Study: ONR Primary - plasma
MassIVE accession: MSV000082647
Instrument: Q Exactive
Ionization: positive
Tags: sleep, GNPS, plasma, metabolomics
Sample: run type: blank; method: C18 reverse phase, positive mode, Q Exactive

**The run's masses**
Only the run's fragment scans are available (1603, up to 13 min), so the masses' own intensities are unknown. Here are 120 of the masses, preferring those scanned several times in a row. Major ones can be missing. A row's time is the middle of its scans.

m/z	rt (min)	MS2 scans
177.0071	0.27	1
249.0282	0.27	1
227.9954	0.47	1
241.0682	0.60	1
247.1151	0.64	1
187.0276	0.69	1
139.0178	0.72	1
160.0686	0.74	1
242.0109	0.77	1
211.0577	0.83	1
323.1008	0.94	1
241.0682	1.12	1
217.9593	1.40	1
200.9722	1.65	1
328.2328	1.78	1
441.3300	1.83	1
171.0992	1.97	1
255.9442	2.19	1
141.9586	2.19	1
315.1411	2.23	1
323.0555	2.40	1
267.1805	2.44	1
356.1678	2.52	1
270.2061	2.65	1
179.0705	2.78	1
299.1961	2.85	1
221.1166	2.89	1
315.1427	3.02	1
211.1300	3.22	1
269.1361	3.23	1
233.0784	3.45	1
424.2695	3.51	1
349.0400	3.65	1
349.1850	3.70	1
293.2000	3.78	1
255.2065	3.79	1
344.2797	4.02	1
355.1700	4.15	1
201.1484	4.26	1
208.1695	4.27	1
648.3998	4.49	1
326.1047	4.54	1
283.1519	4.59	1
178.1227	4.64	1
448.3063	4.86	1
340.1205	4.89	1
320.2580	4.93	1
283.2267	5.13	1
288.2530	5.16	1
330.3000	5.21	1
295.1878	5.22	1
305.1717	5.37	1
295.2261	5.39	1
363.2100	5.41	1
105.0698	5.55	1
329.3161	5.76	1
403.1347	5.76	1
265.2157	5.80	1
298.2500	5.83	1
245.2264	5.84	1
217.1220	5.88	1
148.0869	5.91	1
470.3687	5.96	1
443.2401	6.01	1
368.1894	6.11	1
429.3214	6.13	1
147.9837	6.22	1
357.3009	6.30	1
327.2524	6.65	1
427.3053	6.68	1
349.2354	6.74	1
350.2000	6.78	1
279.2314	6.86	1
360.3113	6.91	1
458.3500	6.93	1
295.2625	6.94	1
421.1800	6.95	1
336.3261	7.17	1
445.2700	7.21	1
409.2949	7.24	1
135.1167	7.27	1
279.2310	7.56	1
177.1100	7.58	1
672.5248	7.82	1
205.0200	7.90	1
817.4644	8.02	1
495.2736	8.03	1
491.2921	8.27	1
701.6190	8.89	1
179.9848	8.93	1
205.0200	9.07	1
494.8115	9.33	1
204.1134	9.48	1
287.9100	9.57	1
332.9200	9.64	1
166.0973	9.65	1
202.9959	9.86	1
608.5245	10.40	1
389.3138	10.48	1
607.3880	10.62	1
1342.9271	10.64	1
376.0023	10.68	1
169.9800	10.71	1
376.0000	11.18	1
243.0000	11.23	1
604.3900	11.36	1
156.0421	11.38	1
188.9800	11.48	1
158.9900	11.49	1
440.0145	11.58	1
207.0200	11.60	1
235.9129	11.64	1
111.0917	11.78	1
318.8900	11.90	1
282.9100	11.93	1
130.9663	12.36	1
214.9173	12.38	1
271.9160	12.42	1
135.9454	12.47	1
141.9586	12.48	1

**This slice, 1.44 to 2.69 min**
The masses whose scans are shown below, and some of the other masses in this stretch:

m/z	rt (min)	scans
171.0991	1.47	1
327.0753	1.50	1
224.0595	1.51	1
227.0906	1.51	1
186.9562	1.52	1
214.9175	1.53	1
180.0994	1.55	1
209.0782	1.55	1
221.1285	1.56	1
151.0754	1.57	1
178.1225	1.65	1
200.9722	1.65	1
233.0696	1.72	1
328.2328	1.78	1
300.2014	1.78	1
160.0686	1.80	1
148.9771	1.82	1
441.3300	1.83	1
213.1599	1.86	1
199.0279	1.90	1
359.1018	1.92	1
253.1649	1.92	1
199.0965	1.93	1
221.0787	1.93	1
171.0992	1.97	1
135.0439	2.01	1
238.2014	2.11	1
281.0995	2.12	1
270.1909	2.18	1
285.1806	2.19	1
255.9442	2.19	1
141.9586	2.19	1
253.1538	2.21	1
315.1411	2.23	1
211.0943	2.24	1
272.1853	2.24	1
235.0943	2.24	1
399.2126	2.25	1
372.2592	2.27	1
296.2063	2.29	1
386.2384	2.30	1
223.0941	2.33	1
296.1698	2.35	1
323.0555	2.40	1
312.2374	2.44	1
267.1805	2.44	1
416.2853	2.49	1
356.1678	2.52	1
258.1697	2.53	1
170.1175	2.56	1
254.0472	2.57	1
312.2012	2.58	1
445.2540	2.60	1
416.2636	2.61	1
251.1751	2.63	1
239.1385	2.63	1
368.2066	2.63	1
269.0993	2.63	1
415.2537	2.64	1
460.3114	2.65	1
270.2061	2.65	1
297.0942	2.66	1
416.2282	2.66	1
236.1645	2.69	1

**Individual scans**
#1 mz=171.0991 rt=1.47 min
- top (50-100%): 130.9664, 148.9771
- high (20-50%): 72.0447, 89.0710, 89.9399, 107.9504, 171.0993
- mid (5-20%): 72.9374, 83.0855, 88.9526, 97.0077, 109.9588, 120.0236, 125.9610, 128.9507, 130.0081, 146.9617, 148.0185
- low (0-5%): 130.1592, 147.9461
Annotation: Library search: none. No confident formula.

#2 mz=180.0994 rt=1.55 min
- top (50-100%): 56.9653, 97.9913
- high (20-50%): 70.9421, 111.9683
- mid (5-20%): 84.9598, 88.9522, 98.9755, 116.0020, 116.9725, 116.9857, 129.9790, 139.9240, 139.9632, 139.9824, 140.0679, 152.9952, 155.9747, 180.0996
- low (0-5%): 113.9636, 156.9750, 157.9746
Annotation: Tentative composition C8H15NNaO2+. Another ion of the same compound would help confirm this. Much of the strong signal is not assigned to this ion.

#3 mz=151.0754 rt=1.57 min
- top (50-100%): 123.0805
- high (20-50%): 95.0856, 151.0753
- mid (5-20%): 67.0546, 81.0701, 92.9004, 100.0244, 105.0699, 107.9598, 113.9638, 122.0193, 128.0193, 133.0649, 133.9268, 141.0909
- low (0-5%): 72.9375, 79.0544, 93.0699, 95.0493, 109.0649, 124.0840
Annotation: Ion formula C9H11O2+; adduct and structure open.
Peaks: m/z 67.0546 C5H7+ loss of C4H4O2; m/z 79.0544 C6H7+ loss of C3H4O2; m/z 81.0701 C6H9+ loss of C3H2O2; m/z 93.0699 C7H9+ loss of C2H2O2; m/z 95.0493 C6H7O+ loss of C3H4O; m/z 95.0856 C7H11+ loss of C2O2; m/z 105.0699 C8H9+ loss of CH2O2; m/z 109.0649 C7H9O+ loss of C2H2O; m/z 123.0805 C8H11O+ loss of CO; m/z 133.0649 C9H9O+ loss of H2O; m/z 151.0753 precursor
Ranked candidates for C9H12O3 [M+H-H2O]+: 4-(cyclopenten-1-yl)-4-oxobutanoic acid, O=C(O)CCC(=O)C1=CCCC1 (0.12); 3-(4-oxocyclohex-2-en-1-yl)propanoic acid, O=C(O)CCC1C=CC(=O)CC1 (0.08); other (0.80)

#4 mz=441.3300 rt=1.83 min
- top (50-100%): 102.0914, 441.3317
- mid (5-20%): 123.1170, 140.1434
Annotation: C24H45N2O5+; most likely C24H44N2O5 as [M+H]+. No structure assigned.
Peaks: m/z 102.0914 C5H12NO+; m/z 123.1170 C9H15+; m/z 140.1434 C9H18N+; m/z 441.3317 precursor
Ranked candidates for C24H44N2O5 [M+H]+: CC1(C)CC(OC(=O)CCC(=O)OC2CC(C)(C)N(CCO)C(C)(C)C2)CC(C)(C)N1 (in silico) (0.16); other (0.84)

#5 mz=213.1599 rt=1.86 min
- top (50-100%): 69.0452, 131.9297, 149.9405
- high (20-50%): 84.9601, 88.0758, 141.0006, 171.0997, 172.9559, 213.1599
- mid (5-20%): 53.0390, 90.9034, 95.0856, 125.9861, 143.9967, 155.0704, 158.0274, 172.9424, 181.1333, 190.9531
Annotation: Tentative composition C11H21N2O2+. The call may need more than this one scan. Much of the strong signal is not assigned to this ion.

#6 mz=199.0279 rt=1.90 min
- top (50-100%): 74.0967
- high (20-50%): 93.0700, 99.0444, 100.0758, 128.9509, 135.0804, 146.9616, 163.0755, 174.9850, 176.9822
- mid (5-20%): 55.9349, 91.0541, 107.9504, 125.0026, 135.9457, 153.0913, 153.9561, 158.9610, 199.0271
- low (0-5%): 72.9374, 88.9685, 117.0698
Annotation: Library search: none. No confident formula. Fragments with one fitting formula: 91.0541 C7H7+.

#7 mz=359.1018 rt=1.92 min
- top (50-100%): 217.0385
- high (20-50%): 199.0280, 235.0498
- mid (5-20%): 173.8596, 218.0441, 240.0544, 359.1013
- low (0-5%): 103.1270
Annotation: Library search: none. Tentative formulas, best first: C13H19N4O6S+, score 0.27.

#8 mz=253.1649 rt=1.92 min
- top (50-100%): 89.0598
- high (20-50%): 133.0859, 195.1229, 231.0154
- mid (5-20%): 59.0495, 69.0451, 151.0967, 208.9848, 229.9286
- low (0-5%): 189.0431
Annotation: C11H25O6+; most likely C11H24O6 as [M+H]+. No structure assigned. Likely class: Organooxygen compounds.
Peaks: m/z 59.0495 C3H7O+ loss of C8H18O5; m/z 89.0598 C4H9O2+ loss of C7H16O4; m/z 133.0859 C6H13O3+ loss of C5H12O3; m/z 151.0967 C6H15O4+ loss of C5H10O2; m/z 195.1229 C8H19O5+ loss of C3H6O
Ranked candidates for C11H24O6 [M+H]+: CC(CO)OCCOCCOCCOCCO (in silico) (0.11); other (0.89)

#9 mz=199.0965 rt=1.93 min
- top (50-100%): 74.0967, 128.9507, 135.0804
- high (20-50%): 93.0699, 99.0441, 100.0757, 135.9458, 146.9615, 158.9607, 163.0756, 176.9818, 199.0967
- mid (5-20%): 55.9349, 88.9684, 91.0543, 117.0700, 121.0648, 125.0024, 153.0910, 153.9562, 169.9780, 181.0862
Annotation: Tentative composition C10H15O4+. This scan alone may not settle the call. Much of the strong signal is not assigned to this ion.

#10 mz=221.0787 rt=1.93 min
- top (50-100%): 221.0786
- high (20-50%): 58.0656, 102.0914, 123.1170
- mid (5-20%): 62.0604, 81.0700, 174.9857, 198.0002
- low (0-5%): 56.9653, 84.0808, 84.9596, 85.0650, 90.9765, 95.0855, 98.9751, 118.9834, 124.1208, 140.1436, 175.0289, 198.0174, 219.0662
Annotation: Tentative composition C10H14NaO4+. Another ion of the same compound would help confirm this.

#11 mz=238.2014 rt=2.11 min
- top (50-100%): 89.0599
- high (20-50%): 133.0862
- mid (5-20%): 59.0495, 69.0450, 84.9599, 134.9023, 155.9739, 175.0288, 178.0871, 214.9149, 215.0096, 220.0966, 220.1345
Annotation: Tentative composition C11H28NO4+. The call may need more than this one scan.
Peaks: m/z 59.0495 C3H7O+; m/z 89.0599 C4H9O2+

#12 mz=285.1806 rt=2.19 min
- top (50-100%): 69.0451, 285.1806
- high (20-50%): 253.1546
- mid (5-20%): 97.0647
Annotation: Tentative composition C14H25N2O4+. Another ion of the same compound would help confirm this.
Peaks: m/z 69.0451 C3H5N2+; m/z 97.0647 C6H9O+ loss of C8H16N2O3; m/z 253.1546 C13H21N2O3+ loss of CH4O; m/z 285.1806 precursor

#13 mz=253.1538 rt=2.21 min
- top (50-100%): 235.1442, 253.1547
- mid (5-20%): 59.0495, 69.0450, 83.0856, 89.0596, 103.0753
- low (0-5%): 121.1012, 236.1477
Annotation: The ion is best explained as C13H21N2O3+.
Peaks: m/z 59.0495 C3H7O+ loss of C10H14N2O2; m/z 69.0450 C3H5N2+ loss of C10H16O3; m/z 83.0856 C6H11+ loss of C7H10N2O3; m/z 103.0753 C5H11O2+ loss of C8H10N2O; m/z 121.1012 C9H13+ loss of C4H8N2O3; m/z 235.1442 C13H19N2O2+ loss of H2O; m/z 253.1547 precursor

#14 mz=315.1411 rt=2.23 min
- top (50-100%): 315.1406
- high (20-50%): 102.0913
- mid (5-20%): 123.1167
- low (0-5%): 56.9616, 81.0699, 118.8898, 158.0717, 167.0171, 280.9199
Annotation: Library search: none. No confident formula. Fragments with one fitting formula: 123.1167 C9H15+, 81.0699 C6H9+.

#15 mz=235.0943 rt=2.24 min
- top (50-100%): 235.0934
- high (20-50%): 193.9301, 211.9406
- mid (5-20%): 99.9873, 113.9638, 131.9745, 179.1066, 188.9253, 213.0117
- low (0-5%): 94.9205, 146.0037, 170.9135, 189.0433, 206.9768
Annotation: Likely inorganic or metal-containing ion.

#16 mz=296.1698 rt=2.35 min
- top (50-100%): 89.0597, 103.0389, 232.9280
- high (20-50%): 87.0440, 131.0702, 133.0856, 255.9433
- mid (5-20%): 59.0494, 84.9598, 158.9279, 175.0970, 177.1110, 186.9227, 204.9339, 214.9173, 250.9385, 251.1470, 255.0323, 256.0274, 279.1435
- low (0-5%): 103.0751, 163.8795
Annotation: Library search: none. No confident formula. Losses from the precursor: NH3 to 279.1435. Fragments with one fitting formula: 103.0389 C4H7O3+, 89.0597 C4H9O2+, 87.0440 C4H7O2+, 59.0494 C3H7O+.

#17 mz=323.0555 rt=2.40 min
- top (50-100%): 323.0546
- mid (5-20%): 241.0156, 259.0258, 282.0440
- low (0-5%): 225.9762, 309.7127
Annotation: Tentative composition C16H13ClN2NaO2+.
Peaks: m/z 241.0156 C13H6ClN2O+ loss of C3H7NaO; m/z 323.0546 precursor

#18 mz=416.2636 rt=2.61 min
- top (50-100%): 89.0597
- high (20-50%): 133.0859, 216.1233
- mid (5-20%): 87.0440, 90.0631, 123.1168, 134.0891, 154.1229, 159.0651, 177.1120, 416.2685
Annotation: Tentative composition C21H38NO7+.
Peaks: m/z 87.0440 C4H7O2+; m/z 89.0597 C4H9O2+; m/z 123.1168 C9H15+; m/z 133.0859 C6H13O3+; m/z 154.1229 C9H16NO+; m/z 159.0651 C7H11O4+; m/z 177.1120 C8H17O4+; m/z 216.1233 C10H18NO4+; m/z 416.2685 precursor

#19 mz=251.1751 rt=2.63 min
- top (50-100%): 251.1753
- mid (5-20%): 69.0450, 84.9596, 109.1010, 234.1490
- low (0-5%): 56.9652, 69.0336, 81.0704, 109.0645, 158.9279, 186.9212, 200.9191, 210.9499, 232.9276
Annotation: Ion formula C14H23N2O2+; adduct and structure open.
Peaks: m/z 69.0336 C4H5O+ loss of C10H18N2O; m/z 69.0450 C3H5N2+ loss of C11H18O2; m/z 81.0704 C6H9+ loss of C8H14N2O2; m/z 109.0645 C7H9O+ loss of C7H14N2O; m/z 109.1010 C8H13+ loss of C6H10N2O2; m/z 234.1490 C14H20NO2+ loss of NH3; m/z 251.1753 precursor

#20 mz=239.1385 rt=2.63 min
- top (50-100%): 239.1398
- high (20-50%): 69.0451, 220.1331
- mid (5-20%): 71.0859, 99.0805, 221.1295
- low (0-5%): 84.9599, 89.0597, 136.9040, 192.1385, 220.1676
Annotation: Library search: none. No confident formula. Fragments with one fitting formula: 99.0805 C6H11O+, 89.0597 C4H9O2+, 71.0859 C5H11+, 69.0451 C3H5N2+.

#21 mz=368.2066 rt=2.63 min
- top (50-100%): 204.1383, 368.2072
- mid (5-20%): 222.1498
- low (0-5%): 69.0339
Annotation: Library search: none. Tentative formulas, best first: C19H30NO6+, score 0.68. If C19H30NO6+: fragments: 222.1498 C13H20NO2+, 204.1383 C13H18NO+, 69.0339 C4H5O+. Losses from the precursor: C6H10O4 to 222.1498.

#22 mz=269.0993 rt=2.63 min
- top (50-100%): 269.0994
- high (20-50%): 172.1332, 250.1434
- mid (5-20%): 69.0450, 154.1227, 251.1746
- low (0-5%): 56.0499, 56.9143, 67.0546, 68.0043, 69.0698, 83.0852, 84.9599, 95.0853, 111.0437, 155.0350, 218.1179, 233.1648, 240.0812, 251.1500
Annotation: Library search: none. No confident formula. Fragments with one fitting formula: 95.0853 C7H11+, 83.0852 C6H11+, 69.0698 C5H9+, 69.0450 C3H5N2+, 67.0546 C5H7+, 56.0499 C3H6N+.

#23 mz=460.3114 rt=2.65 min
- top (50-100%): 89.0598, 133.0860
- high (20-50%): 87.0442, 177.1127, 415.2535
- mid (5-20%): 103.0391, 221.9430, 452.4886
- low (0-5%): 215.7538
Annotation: Tentatively PEG-10EO, CCOCCOCCOCCOCCOCCOCCOCCOCCOCCO (C20H42O10, [M+NH4]+). Likely class: Organooxygen compounds.
Peaks: m/z 87.0442 C4H7O2+; m/z 89.0598 C4H9O2+; m/z 103.0391 C4H7O3+; m/z 133.0860 C6H13O3+; m/z 177.1127 C8H17O4+; m/z 415.2535 C18H39O10+ loss of C2H7N
Ranked candidates for C20H42O10 [M+NH4]+: PEG-10EO, CCOCCOCCOCCOCCOCCOCCOCCOCCOCCO (0.53); other (0.47)

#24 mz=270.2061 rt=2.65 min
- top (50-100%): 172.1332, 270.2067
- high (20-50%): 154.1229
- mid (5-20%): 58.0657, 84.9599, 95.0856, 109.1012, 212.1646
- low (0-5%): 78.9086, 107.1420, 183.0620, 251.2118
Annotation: C15H28NO3+; most likely C15H27NO3 as [M+H]+. No structure assigned.
Peaks: m/z 58.0657 C3H8N+; m/z 95.0856 C7H11+ loss of C8H17NO3; m/z 109.1012 C8H13+ loss of C7H15NO3; m/z 154.1229 C9H16NO+ loss of C6H12O2; m/z 172.1332 C9H18NO2+ loss of C6H10O; m/z 212.1646 C12H22NO2+ loss of C3H6O; m/z 270.2067 precursor

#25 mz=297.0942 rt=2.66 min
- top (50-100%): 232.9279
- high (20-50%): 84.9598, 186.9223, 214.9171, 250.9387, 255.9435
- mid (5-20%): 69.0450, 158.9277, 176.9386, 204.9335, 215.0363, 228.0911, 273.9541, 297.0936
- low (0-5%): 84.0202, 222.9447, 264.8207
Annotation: Likely inorganic or metal-containing ion.

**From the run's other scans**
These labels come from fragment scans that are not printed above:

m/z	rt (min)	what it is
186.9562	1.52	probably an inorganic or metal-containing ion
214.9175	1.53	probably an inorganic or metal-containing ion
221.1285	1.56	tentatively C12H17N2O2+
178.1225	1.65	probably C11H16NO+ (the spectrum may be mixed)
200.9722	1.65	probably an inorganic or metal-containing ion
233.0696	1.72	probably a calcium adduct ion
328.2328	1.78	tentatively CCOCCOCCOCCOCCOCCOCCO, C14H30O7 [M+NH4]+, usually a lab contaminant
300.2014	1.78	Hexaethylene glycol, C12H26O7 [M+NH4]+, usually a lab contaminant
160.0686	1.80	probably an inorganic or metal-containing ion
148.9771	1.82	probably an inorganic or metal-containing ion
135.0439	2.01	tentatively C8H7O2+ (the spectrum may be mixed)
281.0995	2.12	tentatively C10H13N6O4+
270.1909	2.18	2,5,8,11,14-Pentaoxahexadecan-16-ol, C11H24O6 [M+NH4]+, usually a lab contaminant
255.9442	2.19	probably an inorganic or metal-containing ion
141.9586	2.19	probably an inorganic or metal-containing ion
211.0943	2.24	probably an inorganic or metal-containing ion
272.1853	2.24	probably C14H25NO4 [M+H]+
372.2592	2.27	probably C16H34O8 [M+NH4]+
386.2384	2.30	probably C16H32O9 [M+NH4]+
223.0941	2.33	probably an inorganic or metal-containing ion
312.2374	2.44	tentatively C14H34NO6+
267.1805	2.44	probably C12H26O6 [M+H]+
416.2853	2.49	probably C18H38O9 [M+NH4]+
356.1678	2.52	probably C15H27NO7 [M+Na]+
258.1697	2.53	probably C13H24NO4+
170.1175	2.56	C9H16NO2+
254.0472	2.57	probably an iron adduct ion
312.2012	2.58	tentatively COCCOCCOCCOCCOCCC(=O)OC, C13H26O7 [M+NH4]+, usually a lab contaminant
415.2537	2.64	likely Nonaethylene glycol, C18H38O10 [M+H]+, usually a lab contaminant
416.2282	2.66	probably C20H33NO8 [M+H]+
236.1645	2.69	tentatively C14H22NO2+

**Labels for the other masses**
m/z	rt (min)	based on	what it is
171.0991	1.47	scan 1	unknown
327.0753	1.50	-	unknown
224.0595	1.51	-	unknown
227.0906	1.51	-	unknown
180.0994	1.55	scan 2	tentatively C8H15NNaO2+ (the spectrum may be mixed)
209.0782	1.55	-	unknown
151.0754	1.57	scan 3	C9H11O2+
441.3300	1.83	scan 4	probably C24H44N2O5 [M+H]+
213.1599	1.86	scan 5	tentatively C11H21N2O2+ (the spectrum may be mixed)
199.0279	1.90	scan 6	unknown
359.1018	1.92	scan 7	unknown
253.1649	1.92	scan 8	probably C11H24O6 [M+H]+
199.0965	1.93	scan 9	tentatively C10H15O4+ (the spectrum may be mixed)
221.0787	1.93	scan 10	tentatively C10H14NaO4+
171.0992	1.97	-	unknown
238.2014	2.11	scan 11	tentatively C11H28NO4+
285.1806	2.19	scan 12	tentatively C14H25N2O4+
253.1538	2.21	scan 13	C13H21N2O3+
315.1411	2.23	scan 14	unknown
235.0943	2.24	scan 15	probably an inorganic or metal-containing ion
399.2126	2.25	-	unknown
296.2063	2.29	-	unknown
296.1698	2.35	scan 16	unknown
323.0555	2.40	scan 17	tentatively C16H13ClN2NaO2+
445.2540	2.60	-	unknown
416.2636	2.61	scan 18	tentatively C21H38NO7+
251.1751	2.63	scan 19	C14H23N2O2+
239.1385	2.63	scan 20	unknown
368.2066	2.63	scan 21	unknown
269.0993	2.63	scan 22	unknown
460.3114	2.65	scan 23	tentatively PEG-10EO, C20H42O10 [M+NH4]+, usually a lab contaminant
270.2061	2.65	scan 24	probably C15H27NO3 [M+H]+
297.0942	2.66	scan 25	probably an inorganic or metal-containing ion